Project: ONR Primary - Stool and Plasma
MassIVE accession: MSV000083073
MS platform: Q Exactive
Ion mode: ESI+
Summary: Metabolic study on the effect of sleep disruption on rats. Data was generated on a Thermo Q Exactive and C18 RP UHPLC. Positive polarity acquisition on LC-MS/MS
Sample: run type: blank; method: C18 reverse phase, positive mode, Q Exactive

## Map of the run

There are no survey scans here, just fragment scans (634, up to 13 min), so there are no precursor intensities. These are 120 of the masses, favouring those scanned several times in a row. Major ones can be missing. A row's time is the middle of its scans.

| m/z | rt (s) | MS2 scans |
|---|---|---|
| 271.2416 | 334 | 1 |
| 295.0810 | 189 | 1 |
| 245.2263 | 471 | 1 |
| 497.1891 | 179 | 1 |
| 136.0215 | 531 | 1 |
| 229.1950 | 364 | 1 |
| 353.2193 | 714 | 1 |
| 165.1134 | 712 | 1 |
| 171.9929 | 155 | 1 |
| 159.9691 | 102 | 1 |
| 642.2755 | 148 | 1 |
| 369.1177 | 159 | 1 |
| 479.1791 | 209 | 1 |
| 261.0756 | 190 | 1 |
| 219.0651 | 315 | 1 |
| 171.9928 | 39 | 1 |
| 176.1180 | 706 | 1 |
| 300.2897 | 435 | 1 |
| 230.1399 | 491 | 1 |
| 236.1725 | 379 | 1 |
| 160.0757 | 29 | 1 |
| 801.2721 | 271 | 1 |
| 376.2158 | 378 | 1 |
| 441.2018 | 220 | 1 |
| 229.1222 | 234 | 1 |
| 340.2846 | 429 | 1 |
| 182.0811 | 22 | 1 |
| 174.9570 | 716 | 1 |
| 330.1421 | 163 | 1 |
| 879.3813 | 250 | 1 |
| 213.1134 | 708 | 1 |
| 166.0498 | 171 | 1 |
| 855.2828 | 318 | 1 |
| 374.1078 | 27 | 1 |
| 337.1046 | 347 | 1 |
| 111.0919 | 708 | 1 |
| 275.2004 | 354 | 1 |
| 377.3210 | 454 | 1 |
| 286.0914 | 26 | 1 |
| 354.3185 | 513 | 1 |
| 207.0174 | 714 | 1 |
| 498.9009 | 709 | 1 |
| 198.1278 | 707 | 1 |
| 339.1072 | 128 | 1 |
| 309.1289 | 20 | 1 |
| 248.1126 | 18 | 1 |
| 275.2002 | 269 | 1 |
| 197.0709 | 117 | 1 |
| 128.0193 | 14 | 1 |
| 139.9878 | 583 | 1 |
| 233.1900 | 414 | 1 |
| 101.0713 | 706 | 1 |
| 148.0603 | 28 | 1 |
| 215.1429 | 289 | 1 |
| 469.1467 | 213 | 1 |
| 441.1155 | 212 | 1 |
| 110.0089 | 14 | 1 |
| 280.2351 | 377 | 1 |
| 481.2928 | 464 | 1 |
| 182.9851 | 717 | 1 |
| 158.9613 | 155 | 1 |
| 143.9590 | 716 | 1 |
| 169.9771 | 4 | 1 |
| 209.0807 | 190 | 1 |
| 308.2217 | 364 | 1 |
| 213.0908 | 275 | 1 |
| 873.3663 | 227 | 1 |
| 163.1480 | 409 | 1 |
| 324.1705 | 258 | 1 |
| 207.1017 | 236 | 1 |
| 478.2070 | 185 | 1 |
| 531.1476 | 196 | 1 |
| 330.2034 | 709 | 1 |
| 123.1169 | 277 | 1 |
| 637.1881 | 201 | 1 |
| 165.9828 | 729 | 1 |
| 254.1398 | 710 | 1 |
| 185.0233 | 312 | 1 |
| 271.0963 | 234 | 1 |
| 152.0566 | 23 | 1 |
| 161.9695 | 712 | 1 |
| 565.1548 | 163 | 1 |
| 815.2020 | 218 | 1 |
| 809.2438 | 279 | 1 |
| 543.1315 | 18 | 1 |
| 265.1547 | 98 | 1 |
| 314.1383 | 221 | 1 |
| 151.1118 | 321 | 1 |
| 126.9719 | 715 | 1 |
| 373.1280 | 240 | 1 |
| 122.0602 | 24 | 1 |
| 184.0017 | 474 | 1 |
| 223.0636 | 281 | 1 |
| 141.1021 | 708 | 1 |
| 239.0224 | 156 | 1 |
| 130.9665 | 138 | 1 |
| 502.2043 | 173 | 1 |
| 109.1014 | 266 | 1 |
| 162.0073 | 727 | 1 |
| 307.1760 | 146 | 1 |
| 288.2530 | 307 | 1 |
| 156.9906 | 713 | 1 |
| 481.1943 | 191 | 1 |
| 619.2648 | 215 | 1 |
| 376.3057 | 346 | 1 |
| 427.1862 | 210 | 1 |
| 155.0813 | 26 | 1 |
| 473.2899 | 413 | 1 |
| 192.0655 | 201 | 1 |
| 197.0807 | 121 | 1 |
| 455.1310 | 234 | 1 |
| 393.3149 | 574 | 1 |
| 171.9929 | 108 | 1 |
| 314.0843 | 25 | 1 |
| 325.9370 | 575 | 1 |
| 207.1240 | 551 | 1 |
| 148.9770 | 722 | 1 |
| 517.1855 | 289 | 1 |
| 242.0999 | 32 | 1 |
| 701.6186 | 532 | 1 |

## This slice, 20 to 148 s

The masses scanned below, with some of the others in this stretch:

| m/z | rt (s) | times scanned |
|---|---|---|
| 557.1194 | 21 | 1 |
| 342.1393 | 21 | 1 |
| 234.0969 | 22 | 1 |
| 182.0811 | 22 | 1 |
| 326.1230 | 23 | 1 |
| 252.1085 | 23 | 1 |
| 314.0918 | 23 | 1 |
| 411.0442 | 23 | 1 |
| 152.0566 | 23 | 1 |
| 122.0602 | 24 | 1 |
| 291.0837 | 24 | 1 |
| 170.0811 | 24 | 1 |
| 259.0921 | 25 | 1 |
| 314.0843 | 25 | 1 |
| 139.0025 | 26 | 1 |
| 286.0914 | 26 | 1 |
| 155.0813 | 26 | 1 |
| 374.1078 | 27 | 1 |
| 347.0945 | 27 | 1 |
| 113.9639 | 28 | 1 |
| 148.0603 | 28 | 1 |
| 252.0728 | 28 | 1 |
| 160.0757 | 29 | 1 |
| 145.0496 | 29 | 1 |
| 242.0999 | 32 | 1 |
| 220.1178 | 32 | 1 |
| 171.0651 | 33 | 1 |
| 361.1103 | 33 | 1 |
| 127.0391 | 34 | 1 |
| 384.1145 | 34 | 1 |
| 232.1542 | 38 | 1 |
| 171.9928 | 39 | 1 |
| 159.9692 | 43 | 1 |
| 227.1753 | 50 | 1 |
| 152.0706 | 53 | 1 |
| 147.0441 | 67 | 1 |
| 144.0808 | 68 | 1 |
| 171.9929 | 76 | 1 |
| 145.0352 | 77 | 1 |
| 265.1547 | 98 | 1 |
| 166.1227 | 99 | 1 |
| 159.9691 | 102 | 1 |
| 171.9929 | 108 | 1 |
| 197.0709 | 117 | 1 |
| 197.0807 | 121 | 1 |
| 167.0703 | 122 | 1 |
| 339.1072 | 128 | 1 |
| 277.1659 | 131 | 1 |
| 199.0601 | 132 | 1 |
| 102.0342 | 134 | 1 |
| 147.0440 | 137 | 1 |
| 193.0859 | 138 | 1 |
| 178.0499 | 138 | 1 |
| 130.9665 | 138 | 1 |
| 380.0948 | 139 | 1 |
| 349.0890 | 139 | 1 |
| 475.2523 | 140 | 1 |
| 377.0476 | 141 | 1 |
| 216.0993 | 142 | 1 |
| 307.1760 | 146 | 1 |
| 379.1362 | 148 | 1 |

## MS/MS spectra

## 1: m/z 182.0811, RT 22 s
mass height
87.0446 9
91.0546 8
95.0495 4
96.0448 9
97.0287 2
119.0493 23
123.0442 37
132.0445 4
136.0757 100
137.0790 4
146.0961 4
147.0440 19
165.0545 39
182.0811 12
Level 2: Tyrosine | C9H11NO3 | [M+H]+ | c1cc(CC(N)C(=O)O)ccc1O.
Fragment ions:
- 182.0811 precursor
- 165.0545 C9H9O3+ (NH3 lost)
- 147.0440 C9H7O2+ (H2O + NH3 lost)
- 136.0757 C8H10NO+ (CH2O2 lost)
- 123.0442 C7H7O2+ (C2H5NO lost)
- 119.0493 C8H7O+ (CH5NO2 lost)
- 95.0495 C6H7O+ (C3H5NO2 lost)
- 91.0546 C7H7+ (C2H5NO3 lost)

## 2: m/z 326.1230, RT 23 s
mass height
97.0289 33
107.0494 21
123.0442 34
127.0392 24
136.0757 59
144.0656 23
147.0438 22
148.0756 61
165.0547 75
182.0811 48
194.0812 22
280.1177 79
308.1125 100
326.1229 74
[M+H-H2O]+ of C15H21NO8; probably N-Fructosyl tyrosine, O=C(O)C(Cc1ccc(O)cc1)NCC1(O)OC(CO)C(O)C1O or a near isomer.
Structure candidates for C15H21NO8 [M+H-H2O]+, most likely first:
- N-Fructosyl tyrosine, O=C(O)C(Cc1ccc(O)cc1)NCC1(O)OC(CO)C(O)C1O (0.25)
- N-(1-deoxy-fructopyranos-1-yl)-tyrosine betaine, O=C(O)C(Cc1ccc(O)cc1)NCC1(O)OCC(O)C(O)C1O (0.12)
- O=C(O)C(Cc1ccc(O)cc1)NCC(=O)C(O)C(O)C(O)CO (0.08)
- O=C(O)C(Cc1ccc(O)cc1)NC1(CO)OC(CO)C(O)C1O (0.07)
- not listed (0.48)
Fragment ions:
- 326.1229 precursor
- 308.1125 C15H18NO6+ (H2O lost)
- 280.1177 C14H18NO5+ (CH2O2 lost)
- 194.0812 C10H12NO3+ (C5H8O4 lost)
- 182.0811 C9H12NO3+ (C6H8O4 lost)
- 165.0547 C9H9O3+ (C6H11NO4 lost)
- 148.0756 C9H10NO+ (C6H10O6 lost)
- 147.0438 C9H7O2+ (C6H13NO5 lost)
- 144.0656 C6H10NO3+ (C9H10O4 lost)
- 136.0757 C8H10NO+ (C7H10O6 lost)
- 127.0392 C6H7O3+ (C9H13NO4 lost)
- 123.0442 C7H7O2+
- 107.0494 C7H7O+
- 97.0289 C5H5O2+

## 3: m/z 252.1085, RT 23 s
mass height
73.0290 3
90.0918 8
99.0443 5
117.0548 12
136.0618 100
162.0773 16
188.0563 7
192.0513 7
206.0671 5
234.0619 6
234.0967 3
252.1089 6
Formula C10H13N5O3, ion [M+H]+. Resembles Deoxyadenosine (O1C(CO)C(O)CC1n1cnc2c(N)ncnc21) but not peak for peak; possibly an isomer.
Fragment ions:
- 252.1089 precursor
- 136.0618 C5H6N5+ (C5H8O3 lost)
- 117.0548 C5H9O3+ (C5H5N5 lost)
- 99.0443 C5H7O2+ (C5H7N5O lost)
- 73.0290 C3H5O2+ (C7H9N5O lost)

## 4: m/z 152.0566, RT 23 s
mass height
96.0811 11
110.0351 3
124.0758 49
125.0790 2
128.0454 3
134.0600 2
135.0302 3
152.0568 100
Composition C5H6N5O+; not identified further.

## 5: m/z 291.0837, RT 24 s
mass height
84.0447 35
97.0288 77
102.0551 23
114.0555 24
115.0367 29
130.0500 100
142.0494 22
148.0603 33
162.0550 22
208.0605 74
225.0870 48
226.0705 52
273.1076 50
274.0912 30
By mass alone: 148.0603 C5H10NO4+, 130.0500 C5H8NO3+, 114.0555 C5H8NO2+, 102.0551 C4H8NO2+, 97.0288 C5H5O2+, 84.0447 C4H6NO+. Commonly read as 84.0447 (glutamate or glutamine fragment), though other structures fit. No formula scored well. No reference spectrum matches.

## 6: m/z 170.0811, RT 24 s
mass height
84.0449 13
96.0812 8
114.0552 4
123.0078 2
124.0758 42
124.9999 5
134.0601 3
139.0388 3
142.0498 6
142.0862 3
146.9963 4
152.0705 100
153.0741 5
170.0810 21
Composition C8H12NO3+; not identified further.
Fragment ions:
- 170.0810 precursor
- 152.0705 C8H10NO2+ (H2O lost)
- 142.0498 C6H8NO3+ (C2H4 lost)
- 124.0758 C7H10NO+ (CH2O2 lost)
- 96.0812 C6H10N+ (C2H2O3 lost)
- 84.0449 C4H6NO+ (C4H6O2 lost)

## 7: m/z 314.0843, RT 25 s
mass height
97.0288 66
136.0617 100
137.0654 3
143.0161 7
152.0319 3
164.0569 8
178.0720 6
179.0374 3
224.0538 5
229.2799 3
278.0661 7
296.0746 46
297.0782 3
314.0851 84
Ion formula probably C11H17NNaO8+.
Fragment ions:
- 314.0851 precursor
- 296.0746 C11H15NNaO7+ (H2O lost)
- 224.0538 C8H11NNaO5+ (C3H6O3 lost)
- 178.0720 C6H12NO5+ (C5H5NaO3 lost)
- 97.0288 C5H5O2+

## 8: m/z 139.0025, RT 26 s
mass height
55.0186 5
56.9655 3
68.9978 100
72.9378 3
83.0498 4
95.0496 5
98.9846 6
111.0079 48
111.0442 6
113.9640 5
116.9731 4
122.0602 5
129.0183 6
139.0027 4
Composition C6H3O4+; not identified further. A better scan would help confirm this.
Structure candidates for C6H4O5 [M+H-H2O]+, most likely first:
- 4-hydroxy-6-oxopyran-3-carboxylic acid, O=C(O)c1coc(=O)cc1O (0.13)
- 2-hydroxy-6-oxopyran-4-carboxylic acid, O=C(O)c1cc(O)oc(=O)c1 (0.08)
- 4-hydroxy-6-oxopyran-2-carboxylic acid, O=C(O)c1cc(O)cc(=O)o1 (0.07)
- not listed (0.72)
Fragment ions:
- 139.0027 precursor
- 111.0079 C5H3O3+ (CO lost)
- 68.9978 C3HO2+ (C3H2O2 lost)
- 55.0186 C3H3O+ (C3O3 lost)

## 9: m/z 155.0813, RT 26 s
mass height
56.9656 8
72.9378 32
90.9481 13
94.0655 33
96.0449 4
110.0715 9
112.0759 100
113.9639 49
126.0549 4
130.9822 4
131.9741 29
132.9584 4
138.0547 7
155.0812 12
Likely formula C7H10N2O2 ([M+H]+, ion C7H11N2O2+).
Fragment ions:
- 155.0812 precursor
- 138.0547 C7H8NO2+ (NH3 lost)
- 112.0759 C6H10NO+ (HNCO lost)
- 94.0655 C6H8N+ (CH3NO2 lost)

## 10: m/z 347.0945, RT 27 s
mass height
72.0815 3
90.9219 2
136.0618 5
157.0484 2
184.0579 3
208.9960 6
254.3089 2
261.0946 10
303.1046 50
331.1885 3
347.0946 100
Likely formula C12H20O10 ([M+Na]+, ion C12H20NaO10+). A better scan would help confirm this.
Structure candidates for C12H20O10 [M+Na]+, most likely first:
- CC(O)COC1OC(COC(=O)CC(=O)O)C(O)C(O)C1O (in silico) (0.10)
- not listed (0.90)
Fragment ions:
- 347.0946 precursor
- 303.1046 C11H20NaO8+ (CO2 lost)
- 261.0946 C9H18NaO7+ (C3H2O3 lost)

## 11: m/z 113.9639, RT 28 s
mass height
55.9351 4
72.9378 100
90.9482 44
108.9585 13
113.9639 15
Likely iron adduct ion: FeC2H4NO+.

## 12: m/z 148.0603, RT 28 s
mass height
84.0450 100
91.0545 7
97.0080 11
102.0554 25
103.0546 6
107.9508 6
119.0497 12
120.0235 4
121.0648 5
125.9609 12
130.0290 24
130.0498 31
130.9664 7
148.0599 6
[M+H]+ of C5H9NO4, probably glutamic acid, NC(CCC(=O)O)C(=O)O.
Structure candidates for C5H9NO4 [M+H]+, most likely first:
- glutamic acid, NC(CCC(=O)O)C(=O)O (0.90)
- not listed (0.10)
Fragment ions:
- 148.0599 precursor
- 130.0498 C5H8NO3+ (H2O lost)
- 102.0554 C4H8NO2+ (CH2O2 lost)
- 84.0450 C4H6NO+ (CH2O2 + H2O lost)

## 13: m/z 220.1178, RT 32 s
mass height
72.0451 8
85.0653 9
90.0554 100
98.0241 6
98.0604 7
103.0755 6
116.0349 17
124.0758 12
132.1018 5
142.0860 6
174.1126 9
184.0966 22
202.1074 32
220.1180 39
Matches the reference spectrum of pantothenic acid. Formula C9H17NO5, ion [M+H]+, structure CC(C)(CO)C(O)C(=O)NCCC(=O)O.
Fragment ions:
- 220.1180 precursor
- 202.1074 C9H16NO4+ (H2O lost)
- 184.0966 C9H14NO3+ (2 H2O lost)
- 174.1126 C8H16NO3+ (CH2O2 lost)
- 142.0860 C7H12NO2+ (C2H6O3 lost)
- 124.0758 C7H10NO+
- 116.0349 C4H6NO3+ from *C(=O)NCCC(=O)O
- 103.0755 C5H11O2+ from *C(O)C(C)(C)CO
- 98.0241 C4H4NO2+
- 90.0554 C3H8NO2+ (C6H10O3 lost)
- 85.0653 C5H9O+ (C4H9NO4 lost)
- 72.0451 C3H6NO+ (C6H12O4 lost)

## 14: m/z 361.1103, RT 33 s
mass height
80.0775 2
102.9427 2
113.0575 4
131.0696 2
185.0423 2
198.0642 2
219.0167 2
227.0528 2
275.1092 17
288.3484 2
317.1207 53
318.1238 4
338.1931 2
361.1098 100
Likely formula C13H22O10 ([M+Na]+, ion C13H22NaO10+).
Fragment ions:
- 361.1098 precursor
- 317.1207 C12H22NaO8+ (CO2 lost)
- 227.0528 C8H12NaO6+ (C5H10O4 lost)
- 131.0696 C6H11O3+
- 113.0575 C4H10NaO2+

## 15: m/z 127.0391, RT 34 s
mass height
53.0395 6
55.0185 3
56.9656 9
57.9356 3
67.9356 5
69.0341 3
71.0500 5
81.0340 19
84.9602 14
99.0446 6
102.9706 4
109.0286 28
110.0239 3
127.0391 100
Composition C6H7O3+; not identified further.
Fragment ions:
- 127.0391 precursor
- 109.0286 C6H5O2+ (H2O lost)
- 99.0446 C5H7O2+ (CO lost)
- 81.0340 C5H5O+ (CH2O2 lost)
- 71.0500 C4H7O+ (C2O2 lost)
- 69.0341 C4H5O+ (C2H2O2 lost)
- 55.0185 C3H3O+ (C3H4O2 lost)
- 53.0395 C4H5+ (C2H2O3 lost)

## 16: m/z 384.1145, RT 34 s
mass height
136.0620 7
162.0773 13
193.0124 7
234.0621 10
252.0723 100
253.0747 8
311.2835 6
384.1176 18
Neutral formula C14H17N5O8 ([M+H]+); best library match S-N6-succinyladenosine, SMILES O=C(O)CC(Nc1ncnc2c1ncn2C1OC(CO)C(O)C1O)C(=O)O.
Fragment ions:
- 384.1176 precursor
- 252.0723 C9H10N5O4+ from *n1cnc2c(NC(CC(=O)O)C(=O)O)ncnc21
- 162.0773 C7H8N5+
- 136.0620 C5H6N5+ protonated adenine

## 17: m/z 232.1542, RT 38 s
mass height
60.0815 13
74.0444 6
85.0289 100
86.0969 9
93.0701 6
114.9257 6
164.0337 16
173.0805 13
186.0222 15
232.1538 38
Level 3: CAR 4:0 | C11H21NO4 | [M+H]+.
Fragment ions:
- 232.1538 precursor
- 173.0805 C8H13O4+ (C3H9N lost)
- 93.0701 C7H9+
- 86.0969 C5H12N+ (C6H10O4 lost)
- 85.0289 C4H5O2+ (C7H17NO2 lost)
- 60.0815 C3H10N+ (C8H12O4 lost)

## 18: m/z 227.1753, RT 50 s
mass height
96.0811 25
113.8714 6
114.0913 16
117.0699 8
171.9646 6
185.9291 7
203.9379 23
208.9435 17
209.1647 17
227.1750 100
Composition C12H23N2O2+; not identified further.
Fragment ions:
- 227.1750 precursor
- 209.1647 C12H21N2O+ (H2O lost)
- 117.0699 C9H9+
- 114.0913 C6H12NO+ (C6H11NO lost)
- 96.0811 C6H10N+ (C6H13NO2 lost)

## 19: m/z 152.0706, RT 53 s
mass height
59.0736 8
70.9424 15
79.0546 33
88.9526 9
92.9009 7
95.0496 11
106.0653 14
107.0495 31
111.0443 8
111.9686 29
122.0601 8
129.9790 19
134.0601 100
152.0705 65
Composition C8H10NO2+; not identified further.
Fragment ions:
- 152.0705 precursor
- 134.0601 C8H8NO+ (H2O lost)
- 122.0601 C7H8NO+ (CH2O lost)
- 111.0443 C6H7O2+ (C2H3N lost)
- 107.0495 C7H7O+ (CH3NO lost)
- 106.0653 C7H8N+ (CH2O2 lost)
- 95.0496 C6H7O+ (C2H3NO lost)
- 79.0546 C6H7+ (C2H3NO2 lost)

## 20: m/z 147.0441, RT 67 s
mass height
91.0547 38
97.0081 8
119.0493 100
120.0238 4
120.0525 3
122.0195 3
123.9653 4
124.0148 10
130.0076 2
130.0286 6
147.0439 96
Composition C9H7O2+; not identified further.
Fragment ions:
- 147.0439 precursor
- 119.0493 C8H7O+ (CO lost)
- 91.0547 C7H7+ (C2O2 lost)

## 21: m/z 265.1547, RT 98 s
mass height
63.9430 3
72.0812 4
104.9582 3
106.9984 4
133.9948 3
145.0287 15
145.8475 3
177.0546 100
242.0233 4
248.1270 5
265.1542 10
[M+H]+ of C14H20N2O3: Feruloylputrescine, COc1cc(C=CC(=O)NCCCCN)ccc1O, or an isomer much like it.
Structure candidates for C14H20N2O3 [M+H]+, most likely first:
- Feruloylputrescine, COc1cc(C=CC(=O)NCCCCN)ccc1O (0.49)
- not listed (0.51)
Fragment ions:
- 265.1542 precursor
- 177.0546 C10H9O3+ (C4H12N2 lost)
- 145.0287 C9H5O2+
- 72.0812 C4H10N+ (C10H11NO3 lost)

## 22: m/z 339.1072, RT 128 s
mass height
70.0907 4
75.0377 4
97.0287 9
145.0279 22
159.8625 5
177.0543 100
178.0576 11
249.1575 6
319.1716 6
Composition C16H19O8+; not identified further. Likely class: Cinnamic acids and derivatives.
Fragment ions:
- 177.0543 C10H9O3+ (C6H10O5 lost)
- 145.0279 C9H5O2+ (C7H14O6 lost)
- 97.0287 C5H5O2+

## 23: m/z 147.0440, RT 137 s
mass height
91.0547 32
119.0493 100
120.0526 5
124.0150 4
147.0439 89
Composition C9H7O2+; not identified further.
Fragment ions:
- 147.0439 precursor
- 119.0493 C8H7O+ (CO lost)
- 91.0547 C7H7+ (C2O2 lost)

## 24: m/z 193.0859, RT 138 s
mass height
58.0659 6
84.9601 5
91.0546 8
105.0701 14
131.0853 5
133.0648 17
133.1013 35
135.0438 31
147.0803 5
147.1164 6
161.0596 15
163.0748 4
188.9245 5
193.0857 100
Composition C11H13O3+; not identified further.
Fragment ions:
- 193.0857 precursor
- 163.0748 C10H11O2+ (CH2O lost)
- 161.0596 C10H9O2+ (CH4O lost)
- 147.0803 C10H11O+ (CH2O2 lost)
- 135.0438 C8H7O2+ (C3H6O lost)
- 133.0648 C9H9O+ (C2H4O2 lost)
- 131.0853 C10H11+ (CH2O3 lost)
- 105.0701 C8H9+ (C3H4O3 lost)
- 91.0546 C7H7+ (C4H6O3 lost)

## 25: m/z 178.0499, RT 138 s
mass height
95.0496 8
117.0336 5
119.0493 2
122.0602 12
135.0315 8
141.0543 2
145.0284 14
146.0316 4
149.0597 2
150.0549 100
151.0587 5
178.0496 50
Likely formula C9H7NO3 ([M+H]+, ion C9H8NO3+).
Structure candidates for C9H7NO3 [M+H]+, most likely first:
- 5-Methoxyisatin, COc1ccc2c(c1)C(=O)C(=O)N2 (0.18)
- not listed (0.82)
Fragment ions:
- 178.0496 precursor
- 150.0549 C8H8NO2+ (CO lost)
- 122.0602 C7H8NO+ (C2O2 lost)
- 117.0336 C8H5O+ (CH3NO2 lost)
- 95.0496 C6H7O+ (C3HNO2 lost)

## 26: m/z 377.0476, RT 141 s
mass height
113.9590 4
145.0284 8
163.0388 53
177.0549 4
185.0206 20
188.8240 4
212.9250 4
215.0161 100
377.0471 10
Likely formula C15H14O10 ([M+Na]+, ion C15H14NaO10+).
Structure candidates for C15H14O10 [M+Na]+, most likely first:
- 2-caffeoylisocitric acid, O=C(O)CC(C(=O)O)C(OC(=O)C=Cc1ccc(O)c(O)c1)C(=O)O (0.13)
- O=C(C=Cc1ccc(O)c(O)c1)OC1C(O)C(=O)OC1C(O)C(=O)O (0.07)
- not listed (0.80)
Fragment ions:
- 377.0471 precursor
- 215.0161 C6H8NaO7+ (C9H6O3 lost)
- 185.0206 C9H6NaO3+ (C6H8O7 lost)
- 177.0549 C10H9O3+ (C5H5NaO7 lost)
- 163.0388 C9H7O3+
- 145.0284 C9H5O2+

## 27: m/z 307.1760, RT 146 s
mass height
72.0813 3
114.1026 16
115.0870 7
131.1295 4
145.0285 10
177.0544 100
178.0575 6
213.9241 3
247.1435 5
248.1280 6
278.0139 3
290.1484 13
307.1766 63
Feruloyl agmatine, C15H22N4O3, [M+H]+, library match (level 2). SMILES COc1cc(C=CC(=O)NCCCCN=C(N)N)ccc1O Isomers are not excluded.
Fragment ions:
- 307.1766 precursor
- 177.0544 C10H9O3+ feruloyl acylium
- 145.0285 C9H5O2+ (C6H18N4O lost)
- 131.1295 C5H15N4+ from *NCCCCN=C(N)N
- 114.1026 C5H12N3+ from *CCCCN=C(N)N
- 72.0813 C4H10N+

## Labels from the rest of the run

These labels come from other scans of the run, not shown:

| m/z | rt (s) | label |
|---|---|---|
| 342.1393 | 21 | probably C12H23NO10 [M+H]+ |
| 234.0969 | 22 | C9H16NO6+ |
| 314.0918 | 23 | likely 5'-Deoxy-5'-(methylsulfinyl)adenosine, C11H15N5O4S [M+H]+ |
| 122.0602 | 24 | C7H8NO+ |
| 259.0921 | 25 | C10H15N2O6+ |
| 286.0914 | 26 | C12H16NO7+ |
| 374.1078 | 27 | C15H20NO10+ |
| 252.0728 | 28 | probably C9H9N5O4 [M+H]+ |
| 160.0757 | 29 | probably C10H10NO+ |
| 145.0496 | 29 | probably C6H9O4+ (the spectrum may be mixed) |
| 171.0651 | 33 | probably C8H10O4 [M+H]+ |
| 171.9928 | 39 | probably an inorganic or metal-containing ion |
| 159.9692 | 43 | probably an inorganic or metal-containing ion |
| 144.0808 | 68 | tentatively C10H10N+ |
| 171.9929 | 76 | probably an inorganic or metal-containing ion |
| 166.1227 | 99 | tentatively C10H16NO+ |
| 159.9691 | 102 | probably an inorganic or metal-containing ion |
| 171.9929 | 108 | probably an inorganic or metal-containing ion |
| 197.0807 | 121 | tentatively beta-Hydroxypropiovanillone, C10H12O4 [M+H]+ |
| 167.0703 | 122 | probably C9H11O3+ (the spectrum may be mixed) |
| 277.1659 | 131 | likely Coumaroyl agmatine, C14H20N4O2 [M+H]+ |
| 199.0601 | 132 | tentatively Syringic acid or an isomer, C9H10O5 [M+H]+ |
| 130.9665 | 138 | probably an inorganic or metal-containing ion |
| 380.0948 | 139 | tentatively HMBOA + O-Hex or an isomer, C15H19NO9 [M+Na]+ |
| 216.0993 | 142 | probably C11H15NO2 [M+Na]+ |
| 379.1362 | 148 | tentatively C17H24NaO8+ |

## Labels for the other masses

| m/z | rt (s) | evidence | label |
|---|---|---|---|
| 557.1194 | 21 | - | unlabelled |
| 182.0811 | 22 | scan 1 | putatively Tyrosine, C9H11NO3 [M+H]+ |
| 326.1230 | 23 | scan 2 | likely N-Fructosyl tyrosine or an isomer, C15H21NO8 [M+H-H2O]+ |
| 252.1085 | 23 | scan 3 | tentatively Deoxyadenosine or an isomer, C10H13N5O3 [M+H]+ |
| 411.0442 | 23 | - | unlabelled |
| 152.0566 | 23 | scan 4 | probably C5H6N5O+ |
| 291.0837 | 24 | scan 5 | unlabelled |
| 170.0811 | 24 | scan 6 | C8H12NO3+ |
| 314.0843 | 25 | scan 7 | tentatively C11H17NNaO8+ |
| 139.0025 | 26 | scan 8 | probably C6H3O4+ |
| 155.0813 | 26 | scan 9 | probably C7H10N2O2 [M+H]+ |
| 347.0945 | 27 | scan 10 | probably C12H20O10 [M+Na]+ |
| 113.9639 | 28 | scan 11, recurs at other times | probably an iron adduct ion (perhaps background, or a peak's tail) |
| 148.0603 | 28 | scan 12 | likely glutamic acid, C5H9NO4 [M+H]+ |
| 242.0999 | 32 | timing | probably [M+Na]+ of the molecule that gives 220.1178 (putatively pantothenic acid) |
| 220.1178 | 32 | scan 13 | putatively pantothenic acid, C9H17NO5 [M+H]+ |
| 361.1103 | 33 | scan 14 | probably C13H22O10 [M+Na]+ |
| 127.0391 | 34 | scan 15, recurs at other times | C6H7O3+ (perhaps background, or a peak's tail) |
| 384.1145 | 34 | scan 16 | putatively S-N6-succinyladenosine, C14H17N5O8 [M+H]+ |
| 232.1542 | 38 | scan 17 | CAR 4:0, C11H21NO4 [M+H]+ |
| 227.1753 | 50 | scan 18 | C12H23N2O2+ |
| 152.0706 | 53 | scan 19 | C8H10NO2+ |
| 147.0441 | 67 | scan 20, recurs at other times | C9H7O2+ (perhaps background, or a peak's tail) |
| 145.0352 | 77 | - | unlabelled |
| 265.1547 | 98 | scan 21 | Feruloylputrescine or an isomer, C14H20N2O3 [M+H]+ |
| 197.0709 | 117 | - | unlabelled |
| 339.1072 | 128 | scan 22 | C16H19O8+ |
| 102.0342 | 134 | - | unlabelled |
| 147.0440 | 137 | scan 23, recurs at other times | C9H7O2+ (perhaps background, or a peak's tail) |
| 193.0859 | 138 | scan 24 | C11H13O3+ |
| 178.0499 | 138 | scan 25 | probably C9H7NO3 [M+H]+ |
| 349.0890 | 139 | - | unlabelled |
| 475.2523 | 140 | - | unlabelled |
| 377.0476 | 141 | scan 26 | probably C15H14O10 [M+Na]+ |
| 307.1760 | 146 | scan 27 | putatively Feruloyl agmatine, C15H22N4O3 [M+H]+ |

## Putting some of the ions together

- At 32 s, 2 masses probably come from one molecule, putatively pantothenic acid (C9H17NO5): 220.1178 [M+H]+ and 242.0999 [M+Na]+.